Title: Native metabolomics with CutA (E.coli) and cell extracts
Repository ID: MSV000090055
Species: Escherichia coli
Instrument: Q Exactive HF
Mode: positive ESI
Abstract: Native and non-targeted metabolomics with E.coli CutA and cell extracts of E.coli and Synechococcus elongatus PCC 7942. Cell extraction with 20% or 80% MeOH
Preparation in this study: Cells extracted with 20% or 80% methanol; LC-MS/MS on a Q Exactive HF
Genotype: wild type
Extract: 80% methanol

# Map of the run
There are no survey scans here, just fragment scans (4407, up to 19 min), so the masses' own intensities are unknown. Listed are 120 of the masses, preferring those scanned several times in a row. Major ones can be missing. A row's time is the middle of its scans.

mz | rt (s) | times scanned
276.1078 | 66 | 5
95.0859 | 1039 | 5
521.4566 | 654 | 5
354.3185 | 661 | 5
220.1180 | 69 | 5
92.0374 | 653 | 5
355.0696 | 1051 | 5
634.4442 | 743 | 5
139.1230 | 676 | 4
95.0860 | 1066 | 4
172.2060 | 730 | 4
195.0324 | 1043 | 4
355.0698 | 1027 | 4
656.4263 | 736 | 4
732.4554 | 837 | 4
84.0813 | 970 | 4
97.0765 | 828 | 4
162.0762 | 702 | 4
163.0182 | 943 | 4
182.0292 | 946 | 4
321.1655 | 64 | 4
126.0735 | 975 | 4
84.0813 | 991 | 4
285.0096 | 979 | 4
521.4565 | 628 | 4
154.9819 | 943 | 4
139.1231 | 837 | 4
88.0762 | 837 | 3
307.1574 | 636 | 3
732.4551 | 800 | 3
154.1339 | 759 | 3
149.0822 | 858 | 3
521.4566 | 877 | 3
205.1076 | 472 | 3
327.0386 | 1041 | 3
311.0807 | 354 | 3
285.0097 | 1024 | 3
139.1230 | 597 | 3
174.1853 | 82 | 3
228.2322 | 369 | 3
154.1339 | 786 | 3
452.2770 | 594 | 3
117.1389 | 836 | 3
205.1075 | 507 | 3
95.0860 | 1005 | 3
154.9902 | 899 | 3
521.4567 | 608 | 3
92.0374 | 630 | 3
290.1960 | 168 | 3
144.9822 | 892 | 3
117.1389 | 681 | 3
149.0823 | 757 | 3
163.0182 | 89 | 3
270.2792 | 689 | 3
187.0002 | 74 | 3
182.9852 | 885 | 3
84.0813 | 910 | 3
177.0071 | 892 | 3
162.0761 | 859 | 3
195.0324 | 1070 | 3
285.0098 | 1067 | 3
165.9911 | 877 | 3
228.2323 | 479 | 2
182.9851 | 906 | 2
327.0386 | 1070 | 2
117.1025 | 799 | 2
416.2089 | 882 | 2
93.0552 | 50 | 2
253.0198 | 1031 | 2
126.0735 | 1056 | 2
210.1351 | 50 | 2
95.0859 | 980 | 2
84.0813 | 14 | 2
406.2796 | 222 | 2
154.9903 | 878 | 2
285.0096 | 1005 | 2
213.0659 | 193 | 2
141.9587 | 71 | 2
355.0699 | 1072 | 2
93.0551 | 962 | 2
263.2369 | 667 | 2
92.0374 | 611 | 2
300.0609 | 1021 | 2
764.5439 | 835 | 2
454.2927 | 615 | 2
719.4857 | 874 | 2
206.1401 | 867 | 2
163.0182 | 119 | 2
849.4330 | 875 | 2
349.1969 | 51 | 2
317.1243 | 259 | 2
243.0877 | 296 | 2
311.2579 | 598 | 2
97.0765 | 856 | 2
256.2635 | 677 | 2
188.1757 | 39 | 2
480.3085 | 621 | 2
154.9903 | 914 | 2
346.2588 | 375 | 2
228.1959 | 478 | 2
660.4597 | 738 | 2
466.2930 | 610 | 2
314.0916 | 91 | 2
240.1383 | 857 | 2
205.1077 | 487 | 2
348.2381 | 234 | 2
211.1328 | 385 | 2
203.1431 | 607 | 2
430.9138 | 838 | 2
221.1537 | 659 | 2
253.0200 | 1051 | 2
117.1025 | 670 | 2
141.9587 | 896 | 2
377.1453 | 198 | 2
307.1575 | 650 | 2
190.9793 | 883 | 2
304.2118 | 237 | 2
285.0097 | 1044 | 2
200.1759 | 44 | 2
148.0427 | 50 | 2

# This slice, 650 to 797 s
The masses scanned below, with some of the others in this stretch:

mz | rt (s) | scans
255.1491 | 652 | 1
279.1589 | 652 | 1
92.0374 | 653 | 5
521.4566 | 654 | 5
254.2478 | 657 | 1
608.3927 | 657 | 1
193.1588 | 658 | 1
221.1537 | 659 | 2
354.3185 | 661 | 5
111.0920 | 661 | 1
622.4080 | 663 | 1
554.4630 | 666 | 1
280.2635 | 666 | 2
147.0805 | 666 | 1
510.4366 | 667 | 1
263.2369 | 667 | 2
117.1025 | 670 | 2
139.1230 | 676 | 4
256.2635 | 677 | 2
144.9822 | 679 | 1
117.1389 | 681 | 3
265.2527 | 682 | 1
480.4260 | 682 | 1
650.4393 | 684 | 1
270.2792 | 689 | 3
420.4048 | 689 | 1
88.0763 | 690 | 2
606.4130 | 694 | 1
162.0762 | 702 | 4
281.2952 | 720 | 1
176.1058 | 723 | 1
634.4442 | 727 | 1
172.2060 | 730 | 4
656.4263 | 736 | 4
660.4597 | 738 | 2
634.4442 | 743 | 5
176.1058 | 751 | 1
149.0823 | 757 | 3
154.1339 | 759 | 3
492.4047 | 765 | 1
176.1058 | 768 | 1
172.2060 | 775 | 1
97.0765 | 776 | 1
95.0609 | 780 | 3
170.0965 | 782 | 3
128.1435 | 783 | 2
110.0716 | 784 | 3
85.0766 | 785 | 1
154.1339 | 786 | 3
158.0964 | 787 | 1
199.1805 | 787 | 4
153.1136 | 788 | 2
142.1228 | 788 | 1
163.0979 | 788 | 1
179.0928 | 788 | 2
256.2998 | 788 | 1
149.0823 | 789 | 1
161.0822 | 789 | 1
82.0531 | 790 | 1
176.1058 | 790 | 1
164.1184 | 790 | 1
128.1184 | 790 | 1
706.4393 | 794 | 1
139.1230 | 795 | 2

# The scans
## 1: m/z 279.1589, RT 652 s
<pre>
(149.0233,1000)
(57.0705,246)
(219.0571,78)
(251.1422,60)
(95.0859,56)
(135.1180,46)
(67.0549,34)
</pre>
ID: [M+H]+ of C16H22O4; probably Dibutyl phthalate, CCCCOC(=O)c1ccccc1C(=O)OCCCC or a near isomer. (p = 0.81). Class: Benzene and substituted derivatives.
Assigned peaks:
- m/z 57.0705 C4H9+
- m/z 95.0859 C7H11+
- m/z 135.1180 C10H15+
- m/z 149.0233 C8H5O3+

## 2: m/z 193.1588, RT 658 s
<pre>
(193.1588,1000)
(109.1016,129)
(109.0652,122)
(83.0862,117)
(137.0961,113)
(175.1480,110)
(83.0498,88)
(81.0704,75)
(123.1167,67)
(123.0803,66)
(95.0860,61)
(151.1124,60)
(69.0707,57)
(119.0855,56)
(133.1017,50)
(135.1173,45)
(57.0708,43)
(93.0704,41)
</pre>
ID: Ion formula C13H21O+; adduct and structure open. Possibly formed in the source. (p = 1.00).
Assigned peaks:
- m/z 57.0708 C4H9+
- m/z 69.0707 C5H9+
- m/z 81.0704 C6H9+
- m/z 83.0498 C5H7O+
- m/z 83.0862 C6H11+
- m/z 93.0704 C7H9+
- m/z 95.0860 C7H11+ (C6H10O lost)
- m/z 109.0652 C7H9O+ (C6H12 lost)
- m/z 109.1016 C8H13+ (C5H8O lost)
- m/z 119.0855 C9H11+ (C4H10O lost)
- m/z 123.0803 C8H11O+ (C5H10 lost)
- m/z 123.1167 C9H15+ (C4H6O lost)
- m/z 133.1017 C10H13+ (C3H8O lost)
- m/z 135.1173 C10H15+ (C3H6O lost)
- m/z 137.0961 C9H13O+ (C4H8 lost)
- m/z 151.1124 C10H15O+ (C3H6 lost)
- m/z 175.1480 C13H19+ (H2O lost)
- m/z 193.1588 C13H21O+ precursor

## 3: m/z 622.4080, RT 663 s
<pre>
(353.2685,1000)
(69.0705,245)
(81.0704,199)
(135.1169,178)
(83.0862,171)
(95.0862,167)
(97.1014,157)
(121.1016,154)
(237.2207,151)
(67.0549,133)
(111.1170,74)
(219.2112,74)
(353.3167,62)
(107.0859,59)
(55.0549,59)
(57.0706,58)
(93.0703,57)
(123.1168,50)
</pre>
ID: Best ion formula, uncertain: C31H61NO9P+. (p = 0.61).
Assigned peaks:
- m/z 55.0549 C4H7+
- m/z 57.0706 C4H9+
- m/z 67.0549 C5H7+
- m/z 69.0705 C5H9+
- m/z 81.0704 C6H9+
- m/z 83.0862 C6H11+
- m/z 93.0703 C7H9+
- m/z 95.0862 C7H11+
- m/z 97.1014 C7H13+
- m/z 107.0859 C8H11+
- m/z 111.1170 C8H15+
- m/z 121.1016 C9H13+
- m/z 123.1168 C9H15+
- m/z 135.1169 C10H15+
- m/z 219.2112 C16H27+
- m/z 353.2685 C21H37O4+

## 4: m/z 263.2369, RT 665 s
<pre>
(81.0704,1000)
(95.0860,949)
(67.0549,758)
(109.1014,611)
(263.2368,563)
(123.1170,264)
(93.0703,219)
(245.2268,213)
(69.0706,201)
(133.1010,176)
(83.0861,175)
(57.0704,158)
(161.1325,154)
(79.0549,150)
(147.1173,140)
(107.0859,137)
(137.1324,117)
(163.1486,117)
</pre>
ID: Ion formula C18H31O+; adduct and structure open. (p = 1.00). Class: Fatty Acyls.
Assigned peaks:
- m/z 57.0704 C4H9+
- m/z 67.0549 C5H7+
- m/z 69.0706 C5H9+
- m/z 79.0549 C6H7+
- m/z 81.0704 C6H9+
- m/z 83.0861 C6H11+
- m/z 93.0703 C7H9+
- m/z 95.0860 C7H11+
- m/z 107.0859 C8H11+
- m/z 109.1014 C8H13+
- m/z 123.1170 C9H15+
- m/z 133.1010 C10H13+
- m/z 137.1324 C10H17+
- m/z 147.1173 C11H15+
- m/z 161.1325 C12H17+
- m/z 163.1486 C12H19+
- m/z 245.2268 C18H29+ (H2O lost)
- m/z 263.2368 C18H31O+ precursor

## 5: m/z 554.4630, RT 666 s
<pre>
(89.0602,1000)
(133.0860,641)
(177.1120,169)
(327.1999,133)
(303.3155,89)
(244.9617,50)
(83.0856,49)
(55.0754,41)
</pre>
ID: Ion C29H64NO8+, likely [M+NH4]+ of C29H60O8; structure open. (p = 0.97).
Assigned peaks:
- m/z 83.0856 C6H11+
Ranked candidates for C29H60O8 [M+NH4]+:
- CCCCCCCCCCCCCCCOCCOCCOCCOCCOCCOCCOCCO, p=0.24
- CCCCCCCCCCCCCC(C)OCCOCCOCCOCCOCCOCCOCCO (in silico), p=0.06
- not listed, p=0.70

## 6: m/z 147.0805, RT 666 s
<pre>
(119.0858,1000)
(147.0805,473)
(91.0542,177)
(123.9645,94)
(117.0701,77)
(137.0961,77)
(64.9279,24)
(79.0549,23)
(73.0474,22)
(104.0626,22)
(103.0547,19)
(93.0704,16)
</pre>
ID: Ion formula C10H11O+; adduct and structure open. (p = 1.00). Class: Benzene and substituted derivatives.
Assigned peaks:
- m/z 91.0542 C7H7+ (C3H4O lost)
- m/z 117.0701 C9H9+ (CH2O lost)
- m/z 119.0858 C9H11+ (CO lost)
- m/z 147.0805 C10H11O+ precursor

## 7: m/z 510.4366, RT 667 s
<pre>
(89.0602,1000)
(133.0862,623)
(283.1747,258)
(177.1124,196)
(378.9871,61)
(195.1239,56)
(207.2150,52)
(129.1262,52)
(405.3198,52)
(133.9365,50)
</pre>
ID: Ion C27H60NO7+, likely [M+NH4]+ of C27H56O7; structure open. (p = 0.94).
Assigned peaks:
- m/z 195.1239 C8H19O5+
Ranked candidates for C27H56O7 [M+NH4]+:
- CCCCCCCCCCCCCCCOCCOCCOCCOCCOCCOCCO, p=0.36
- CCCCCCCCCCCCCC(C)OCCOCCOCCOCCOCCOCCO (in silico), p=0.07
- not listed, p=0.57

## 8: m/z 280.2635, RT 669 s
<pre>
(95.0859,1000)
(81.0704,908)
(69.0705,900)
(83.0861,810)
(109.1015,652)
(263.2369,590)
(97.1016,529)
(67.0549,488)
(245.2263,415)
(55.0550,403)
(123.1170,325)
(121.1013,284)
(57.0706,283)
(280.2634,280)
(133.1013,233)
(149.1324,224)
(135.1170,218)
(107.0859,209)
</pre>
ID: Tentatively the lipid FA 18:2 amide (C18H33NO, [M+H]+). (p = 0.66).
Assigned peaks:
- m/z 55.0550 C4H7+
- m/z 57.0706 C4H9+
- m/z 67.0549 C5H7+
- m/z 69.0705 C5H9+
- m/z 81.0704 C6H9+
- m/z 83.0861 C6H11+
- m/z 95.0859 C7H11+
- m/z 97.1016 C7H13+
- m/z 107.0859 C8H11+
- m/z 109.1015 C8H13+
- m/z 121.1013 C9H13+
- m/z 123.1170 C9H15+
- m/z 133.1013 C10H13+
- m/z 135.1170 C10H15+
- m/z 149.1324 C11H17+
- m/z 245.2263 C18H29+ (H2O + NH3 lost)
- m/z 263.2369 C18H31O+ (NH3 lost)
- m/z 280.2634 C18H34NO+ precursor

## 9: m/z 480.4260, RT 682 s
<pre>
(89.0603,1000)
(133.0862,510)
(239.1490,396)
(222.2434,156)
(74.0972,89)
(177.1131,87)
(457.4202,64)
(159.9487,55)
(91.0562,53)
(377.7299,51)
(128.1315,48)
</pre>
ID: [M+NH4]+ of C26H54O6; a weak lead is 2-[2-[2-[2-(2-hexadecoxyethoxy)ethoxy]ethoxy]ethoxy]ethanol, CCCCCCCCCCCCCCCCOCCOCCOCCOCCOCCO or something close to it. (p = 0.53). Class: Organooxygen compounds.
Assigned peaks:
- m/z 239.1490 C10H23O6+

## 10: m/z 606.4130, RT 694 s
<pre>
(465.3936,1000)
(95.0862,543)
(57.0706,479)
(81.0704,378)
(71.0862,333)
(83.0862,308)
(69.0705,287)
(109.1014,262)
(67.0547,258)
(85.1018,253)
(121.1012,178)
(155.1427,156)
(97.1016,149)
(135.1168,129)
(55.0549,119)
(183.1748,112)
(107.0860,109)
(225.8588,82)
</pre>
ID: Lipid: PE 26:1 (C31H60NO8P, [M+H]+).
Assigned peaks:
- m/z 55.0549 C4H7+
- m/z 57.0706 C4H9+
- m/z 67.0547 C5H7+
- m/z 69.0705 C5H9+
- m/z 71.0862 C5H11+
- m/z 81.0704 C6H9+
- m/z 83.0862 C6H11+
- m/z 85.1018 C6H13+
- m/z 95.0862 C7H11+
- m/z 97.1016 C7H13+
- m/z 107.0860 C8H11+
- m/z 109.1014 C8H13+
- m/z 121.1012 C9H13+
- m/z 135.1168 C10H15+
- m/z 155.1427 C10H19O+
- m/z 183.1748 C12H23O+
- m/z 465.3936 C29H53O4+

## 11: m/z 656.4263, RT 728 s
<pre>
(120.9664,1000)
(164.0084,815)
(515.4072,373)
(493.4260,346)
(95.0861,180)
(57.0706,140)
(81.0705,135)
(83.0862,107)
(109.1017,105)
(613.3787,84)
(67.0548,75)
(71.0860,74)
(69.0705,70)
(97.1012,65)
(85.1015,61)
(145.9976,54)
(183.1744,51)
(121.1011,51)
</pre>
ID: Ion formula C33H64NNaO8P+; adduct and structure open. (p = 0.99). Class: Glycerophospholipids.
Assigned peaks:
- m/z 57.0706 C4H9+
- m/z 67.0548 C5H7+
- m/z 69.0705 C5H9+
- m/z 71.0860 C5H11+
- m/z 81.0705 C6H9+
- m/z 83.0862 C6H11+
- m/z 85.1015 C6H13+
- m/z 95.0861 C7H11+
- m/z 97.1012 C7H13+
- m/z 109.1017 C8H13+
- m/z 121.1011 C9H13+
- m/z 145.9976 C2H6NNaO3P+
- m/z 164.0084 C2H8NNaO4P+
- m/z 183.1744 C12H23O+
- m/z 493.4260 C31H57O4+
- m/z 515.4072 C31H56NaO4+

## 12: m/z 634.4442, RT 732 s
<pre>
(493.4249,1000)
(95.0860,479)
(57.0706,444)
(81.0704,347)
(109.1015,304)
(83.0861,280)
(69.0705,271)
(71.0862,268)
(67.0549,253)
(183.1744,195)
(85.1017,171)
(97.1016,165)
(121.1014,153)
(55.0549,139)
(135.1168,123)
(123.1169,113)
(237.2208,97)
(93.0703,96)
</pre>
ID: PE 28:1, C33H64NO8P, [M+H]+; phosphatidylethanolamine by its class-specific fragments.
Assigned peaks:
- m/z 55.0549 C4H7+
- m/z 57.0706 C4H9+
- m/z 67.0549 C5H7+
- m/z 69.0705 C5H9+
- m/z 71.0862 C5H11+
- m/z 81.0704 C6H9+
- m/z 83.0861 C6H11+
- m/z 85.1017 C6H13+
- m/z 93.0703 C7H9+
- m/z 95.0860 C7H11+
- m/z 97.1016 C7H13+
- m/z 109.1015 C8H13+
- m/z 121.1014 C9H13+
- m/z 123.1169 C9H15+
- m/z 135.1168 C10H15+
- m/z 183.1744 C12H23O+
- m/z 237.2208 C16H29O+
- m/z 493.4249 C31H57O4+

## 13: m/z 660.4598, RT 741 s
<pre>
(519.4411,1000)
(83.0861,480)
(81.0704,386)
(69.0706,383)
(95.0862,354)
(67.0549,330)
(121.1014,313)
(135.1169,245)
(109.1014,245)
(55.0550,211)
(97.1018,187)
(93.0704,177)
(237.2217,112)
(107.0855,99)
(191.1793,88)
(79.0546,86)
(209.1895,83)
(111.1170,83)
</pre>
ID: Lipid: PE 30:2 (C35H66NO8P, [M+H]+).
Assigned peaks:
- m/z 55.0550 C4H7+
- m/z 67.0549 C5H7+
- m/z 69.0706 C5H9+
- m/z 79.0546 C6H7+
- m/z 81.0704 C6H9+
- m/z 83.0861 C6H11+
- m/z 93.0704 C7H9+
- m/z 95.0862 C7H11+
- m/z 97.1018 C7H13+
- m/z 107.0855 C8H11+
- m/z 109.1014 C8H13+
- m/z 111.1170 C8H15+
- m/z 121.1014 C9H13+
- m/z 135.1169 C10H15+
- m/z 191.1793 C14H23+
- m/z 209.1895 C14H25O+
- m/z 237.2217 C16H29O+
- m/z 519.4411 C33H59O4+

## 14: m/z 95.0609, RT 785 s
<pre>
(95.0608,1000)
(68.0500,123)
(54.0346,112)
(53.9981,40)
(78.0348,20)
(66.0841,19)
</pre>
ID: Ion formula C5H7N2+; adduct and structure open. (p = 0.93).
Assigned peaks:
- m/z 54.0346 C3H4N+ (C2H3N lost)
- m/z 68.0500 C4H6N+ (HCN lost)
- m/z 78.0348 C5H4N+ (NH3 lost)
- m/z 95.0608 C5H7N2+ precursor

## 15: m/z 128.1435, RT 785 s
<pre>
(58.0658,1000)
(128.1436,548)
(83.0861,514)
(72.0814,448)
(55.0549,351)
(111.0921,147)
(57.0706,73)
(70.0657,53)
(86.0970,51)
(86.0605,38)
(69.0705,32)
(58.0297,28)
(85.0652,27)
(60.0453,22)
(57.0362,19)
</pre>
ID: Ion C8H18N+, likely [M+H]+ of C8H17N; structure open. (p = 0.91). Class: Organonitrogen compounds.
Assigned peaks:
- m/z 55.0549 C4H7+ (C4H11N lost)
- m/z 57.0706 C4H9+ (C4H9N lost)
- m/z 58.0658 C3H8N+ (C5H10 lost)
- m/z 70.0657 C4H8N+ (C4H10 lost)
- m/z 72.0814 C4H10N+ (C4H8 lost)
- m/z 83.0861 C6H11+ (C2H7N lost)
- m/z 86.0970 C5H12N+ (C3H6 lost)
- m/z 128.1436 C8H18N+ precursor
Ranked candidates for C8H17N [M+H]+:
- N-ethylhex-2-en-1-amine, CCCC=CCNCC, p=0.10
- N,N,4-trimethylpent-3-en-1-amine, CC(C)=CCCN(C)C, p=0.08
- not listed, p=0.82

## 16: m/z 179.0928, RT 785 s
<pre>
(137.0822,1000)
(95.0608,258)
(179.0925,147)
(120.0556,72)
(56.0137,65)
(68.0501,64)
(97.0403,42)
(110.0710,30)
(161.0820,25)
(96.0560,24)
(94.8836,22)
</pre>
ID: Ion formula C8H11N4O+; adduct and structure open. (p = 1.00).
Assigned peaks:
- m/z 56.0137 C2H2NO+
- m/z 68.0501 C4H6N+
- m/z 95.0608 C5H7N2+ (C3H4N2O lost)
- m/z 97.0403 C4H5N2O+ (C4H6N2 lost)
- m/z 120.0556 C6H6N3+ (C2H5NO lost)
- m/z 137.0822 C6H9N4+ (C2H2O lost)
- m/z 179.0925 C8H11N4O+ precursor

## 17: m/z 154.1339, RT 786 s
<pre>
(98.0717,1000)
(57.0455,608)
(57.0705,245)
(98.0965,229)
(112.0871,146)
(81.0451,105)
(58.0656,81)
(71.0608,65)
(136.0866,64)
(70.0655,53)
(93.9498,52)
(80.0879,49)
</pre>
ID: Ion C8H16N3+, likely [M+H]+ of C8H15N3; structure open. (p = 0.94).
Assigned peaks:
- m/z 57.0455 C2H5N2+ (C6H11N lost)
- m/z 57.0705 C4H9+ (C4H7N3 lost)
- m/z 58.0656 C3H8N+ (C5H8N2 lost)
- m/z 70.0655 C4H8N+ (C4H8N2 lost)
- m/z 71.0608 C3H7N2+ (C5H9N lost)
- m/z 81.0451 C4H5N2+ (C4H11N lost)
- m/z 98.0717 C4H8N3+ (C4H8 lost)
- m/z 98.0965 C6H12N+ (C2H4N2 lost)
- m/z 112.0871 C5H10N3+ (C3H6 lost)

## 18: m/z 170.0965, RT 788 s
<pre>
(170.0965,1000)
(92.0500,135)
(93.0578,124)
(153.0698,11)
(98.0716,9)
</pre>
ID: Ion formula C12H12N+; adduct and structure open. (p = 1.00). Class: Benzene and substituted derivatives.
Assigned peaks:
- m/z 92.0500 C6H6N+ (C6H6 lost)
- m/z 93.0578 C6H7N+•
- m/z 153.0698 C12H9+ (NH3 lost)
- m/z 170.0965 C12H12N+ precursor

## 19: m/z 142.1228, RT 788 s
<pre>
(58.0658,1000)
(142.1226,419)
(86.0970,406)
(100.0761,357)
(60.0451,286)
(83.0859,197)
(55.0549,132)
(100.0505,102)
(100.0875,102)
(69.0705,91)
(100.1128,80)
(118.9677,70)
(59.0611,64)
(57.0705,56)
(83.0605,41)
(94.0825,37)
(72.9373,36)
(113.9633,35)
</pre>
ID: Ion formula C8H16NO+; adduct and structure open. (p = 0.99).
Assigned peaks:
- m/z 55.0549 C4H7+ (C4H9NO lost)
- m/z 57.0705 C4H9+ (C4H7NO lost)
- m/z 58.0658 C3H8N+ (C5H8O lost)
- m/z 60.0451 C2H6NO+ (C6H10 lost)
- m/z 69.0705 C5H9+ (C3H7NO lost)
- m/z 83.0859 C6H11+ (C2H5NO lost)
- m/z 86.0970 C5H12N+ (C3H4O lost)
- m/z 100.0761 C5H10NO+ (C3H6 lost)
- m/z 100.1128 C6H14N+ (C2H2O lost)
- m/z 142.1226 C8H16NO+ precursor
Ranked candidates for C8H15NO [M+H]+:
- N-(2-methylpent-4-en-2-yl)acetamide, C=CCC(C)(C)NC(C)=O, p=0.14
- not listed, p=0.86

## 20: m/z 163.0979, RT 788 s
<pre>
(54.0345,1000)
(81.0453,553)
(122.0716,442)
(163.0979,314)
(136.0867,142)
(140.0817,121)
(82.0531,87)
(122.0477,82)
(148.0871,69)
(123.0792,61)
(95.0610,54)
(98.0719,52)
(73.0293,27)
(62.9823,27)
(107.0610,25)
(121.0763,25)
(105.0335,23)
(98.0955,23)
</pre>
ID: Ion formula C8H11N4+; adduct and structure open. (p = 1.00).
Assigned peaks:
- m/z 54.0345 C3H4N+
- m/z 81.0453 C4H5N2+ (C4H6N2 lost)
- m/z 95.0610 C5H7N2+ (C3H4N2 lost)
- m/z 98.0719 C4H8N3+ (C4H3N lost)
- m/z 122.0716 C6H8N3+ (C2H3N lost)
- m/z 136.0867 C7H10N3+ (HCN lost)
- m/z 163.0979 C8H11N4+ precursor

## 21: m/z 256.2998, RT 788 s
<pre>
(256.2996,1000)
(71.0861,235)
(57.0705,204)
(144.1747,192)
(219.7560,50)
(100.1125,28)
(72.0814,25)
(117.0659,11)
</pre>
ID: Ion formula C17H38N+; adduct and structure open. (p = 1.00). Class: Organonitrogen compounds.
Assigned peaks:
- m/z 57.0705 C4H9+
- m/z 71.0861 C5H11+
- m/z 72.0814 C4H10N+
- m/z 100.1125 C6H14N+
- m/z 144.1747 C9H22N+
- m/z 256.2996 C17H38N+ precursor

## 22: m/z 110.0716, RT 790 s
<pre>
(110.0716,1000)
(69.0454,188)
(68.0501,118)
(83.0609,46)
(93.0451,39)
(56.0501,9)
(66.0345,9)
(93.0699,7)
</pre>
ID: Ion formula C5H8N3+; adduct and structure open. (p = 1.00).
Assigned peaks:
- m/z 56.0501 C3H6N+ (C2H2N2 lost)
- m/z 66.0345 C4H4N+ (CH4N2 lost)
- m/z 68.0501 C4H6N+ (CH2N2 lost)
- m/z 69.0454 C3H5N2+ (C2H3N lost)
- m/z 83.0609 C4H7N2+ (HCN lost)
- m/z 93.0451 C5H5N2+ (NH3 lost)
- m/z 110.0716 C5H8N3+ precursor

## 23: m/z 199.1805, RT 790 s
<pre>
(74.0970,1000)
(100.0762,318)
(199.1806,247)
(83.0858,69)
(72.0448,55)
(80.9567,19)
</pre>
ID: Ion C11H23N2O+, likely [M+H]+ of C11H22N2O; structure open. (p = 0.96). Class: Organic carbonic acids and derivatives.
Assigned peaks:
- m/z 72.0448 C3H6NO+
- m/z 74.0970 C4H12N+
- m/z 83.0858 C6H11+
- m/z 100.0762 C5H10NO+ (C6H13N lost)
- m/z 199.1806 C11H23N2O+ precursor
Ranked candidates for C11H22N2O [M+H]+:
- 3-cyclohexyl-1,1-diethylurea, CCN(CC)C(=O)NC1CCCCC1, p=0.20
- not listed, p=0.80

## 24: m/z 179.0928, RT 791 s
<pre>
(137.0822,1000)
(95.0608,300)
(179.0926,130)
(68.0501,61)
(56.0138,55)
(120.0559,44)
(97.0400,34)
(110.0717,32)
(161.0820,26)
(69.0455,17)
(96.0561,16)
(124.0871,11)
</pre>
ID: Ion formula C8H11N4O+; adduct and structure open. (p = 1.00).
Assigned peaks:
- m/z 56.0138 C2H2NO+
- m/z 68.0501 C4H6N+
- m/z 95.0608 C5H7N2+ (C3H4N2O lost)
- m/z 120.0559 C6H6N3+ (C2H5NO lost)
- m/z 137.0822 C6H9N4+ (C2H2O lost)
- m/z 179.0926 C8H11N4O+ precursor

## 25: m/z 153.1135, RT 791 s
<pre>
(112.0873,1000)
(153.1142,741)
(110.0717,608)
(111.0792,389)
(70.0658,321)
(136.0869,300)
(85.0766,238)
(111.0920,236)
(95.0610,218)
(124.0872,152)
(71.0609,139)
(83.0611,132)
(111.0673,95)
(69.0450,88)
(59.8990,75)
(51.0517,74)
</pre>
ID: Ion formula C7H13N4+; adduct and structure open. (p = 1.00).
Assigned peaks:
- m/z 69.0450 C3H5N2+ (C4H8N2 lost)
- m/z 70.0658 C4H8N+ (C3H5N3 lost)
- m/z 71.0609 C3H7N2+ (C4H6N2 lost)
- m/z 83.0611 C4H7N2+ (C3H6N2 lost)
- m/z 85.0766 C4H9N2+ (C3H4N2 lost)
- m/z 95.0610 C5H7N2+ (C2H6N2 lost)
- m/z 110.0717 C5H8N3+ (C2H5N lost)
- m/z 111.0673 C4H7N4+ (C3H6 lost)
- m/z 111.0920 C6H11N2+ (CH2N2 lost)
- m/z 112.0873 C5H10N3+ (C2H3N lost)
- m/z 124.0872 C6H10N3+ (CH3N lost)
- m/z 136.0869 C7H10N3+ (NH3 lost)
- m/z 153.1142 C7H13N4+ precursor

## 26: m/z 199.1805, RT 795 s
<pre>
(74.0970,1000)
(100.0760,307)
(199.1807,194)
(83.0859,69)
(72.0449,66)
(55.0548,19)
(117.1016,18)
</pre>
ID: Ion C11H23N2O+, likely [M+H]+ of C11H22N2O; structure open. (p = 0.96). Class: Organic carbonic acids and derivatives.
Assigned peaks:
- m/z 72.0449 C3H6NO+
- m/z 74.0970 C4H12N+
- m/z 83.0859 C6H11+
- m/z 100.0760 C5H10NO+ (C6H13N lost)
- m/z 199.1807 C11H23N2O+ precursor
Ranked candidates for C11H22N2O [M+H]+:
- 3-cyclohexyl-1,1-diethylurea, CCN(CC)C(=O)NC1CCCCC1, p=0.20
- not listed, p=0.80

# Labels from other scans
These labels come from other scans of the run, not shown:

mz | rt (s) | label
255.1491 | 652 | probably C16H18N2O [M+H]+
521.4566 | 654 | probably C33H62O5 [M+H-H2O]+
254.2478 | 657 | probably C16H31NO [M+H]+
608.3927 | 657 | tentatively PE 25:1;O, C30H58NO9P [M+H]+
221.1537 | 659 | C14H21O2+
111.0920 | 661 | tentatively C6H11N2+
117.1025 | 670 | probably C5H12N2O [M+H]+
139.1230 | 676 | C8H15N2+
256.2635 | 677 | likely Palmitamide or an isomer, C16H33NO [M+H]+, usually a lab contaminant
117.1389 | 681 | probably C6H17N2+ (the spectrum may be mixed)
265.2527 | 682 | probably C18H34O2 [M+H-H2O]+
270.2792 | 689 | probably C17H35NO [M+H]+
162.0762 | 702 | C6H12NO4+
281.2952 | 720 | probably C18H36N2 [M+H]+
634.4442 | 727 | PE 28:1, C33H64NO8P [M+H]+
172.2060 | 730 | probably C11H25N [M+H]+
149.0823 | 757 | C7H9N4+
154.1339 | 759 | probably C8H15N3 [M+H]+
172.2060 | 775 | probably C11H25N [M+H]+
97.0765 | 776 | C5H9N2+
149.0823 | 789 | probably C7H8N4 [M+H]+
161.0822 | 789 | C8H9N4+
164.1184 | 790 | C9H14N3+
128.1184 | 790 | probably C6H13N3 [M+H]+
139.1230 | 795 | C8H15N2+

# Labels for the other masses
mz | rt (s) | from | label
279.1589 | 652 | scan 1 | likely Dibutyl phthalate or an isomer, C16H22O4 [M+H]+, usually a lab contaminant
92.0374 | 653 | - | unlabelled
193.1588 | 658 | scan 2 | C13H21O+
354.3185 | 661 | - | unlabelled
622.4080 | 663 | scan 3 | tentatively C31H61NO9P+
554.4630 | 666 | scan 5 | probably C29H60O8 [M+NH4]+
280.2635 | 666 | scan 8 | tentatively FA 18:2 amide, C18H33NO [M+H]+
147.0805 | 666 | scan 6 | C10H11O+
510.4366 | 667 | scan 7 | probably C27H56O7 [M+NH4]+
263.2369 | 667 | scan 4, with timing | probably [M+H-NH3]+ of the molecule that gives 280.2635 (tentatively FA 18:2 amide)
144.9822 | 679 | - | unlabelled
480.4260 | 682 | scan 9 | tentatively 2-[2-[2-[2-(2-hexadecoxyethoxy)ethoxy]ethoxy]ethoxy]ethanol or an isomer, C26H54O6 [M+NH4]+, usually a lab contaminant
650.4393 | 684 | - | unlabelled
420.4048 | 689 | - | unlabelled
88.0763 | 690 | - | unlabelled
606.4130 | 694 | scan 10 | PE 26:1, C31H60NO8P [M+H]+
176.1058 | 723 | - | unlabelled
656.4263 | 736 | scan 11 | C33H64NNaO8P+
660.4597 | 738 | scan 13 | PE 30:2, C35H66NO8P [M+H]+
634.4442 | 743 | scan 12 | PE 28:1, C33H64NO8P [M+H]+
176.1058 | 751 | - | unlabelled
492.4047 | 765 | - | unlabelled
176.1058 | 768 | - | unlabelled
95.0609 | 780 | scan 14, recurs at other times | C5H7N2+ (perhaps background, or a peak's tail)
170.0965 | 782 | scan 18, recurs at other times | C12H12N+ (perhaps background, or a peak's tail)
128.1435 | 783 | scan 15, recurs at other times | probably C8H17N [M+H]+ (perhaps background, or a peak's tail)
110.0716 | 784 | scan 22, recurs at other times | C5H8N3+ (perhaps background, or a peak's tail)
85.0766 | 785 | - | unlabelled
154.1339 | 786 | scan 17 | probably C8H15N3 [M+H]+
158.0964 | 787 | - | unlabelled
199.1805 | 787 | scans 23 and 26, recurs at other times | probably C11H22N2O [M+H]+ (perhaps background, or a peak's tail)
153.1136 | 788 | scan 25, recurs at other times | C7H13N4+ (perhaps background, or a peak's tail)
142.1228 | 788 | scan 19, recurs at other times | C8H16NO+ (perhaps background, or a peak's tail)
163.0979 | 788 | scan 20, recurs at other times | C8H11N4+ (perhaps background, or a peak's tail)
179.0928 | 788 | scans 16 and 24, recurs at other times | C8H11N4O+ (perhaps background, or a peak's tail)
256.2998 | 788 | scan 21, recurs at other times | C17H38N+ (perhaps background, or a peak's tail)
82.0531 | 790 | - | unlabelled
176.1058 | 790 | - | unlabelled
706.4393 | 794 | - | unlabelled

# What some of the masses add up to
- At 666 s, 2 masses probably come from one molecule, tentatively FA 18:2 amide (C18H33NO): 280.2635 [M+H]+ and 263.2369 [M+H-NH3]+.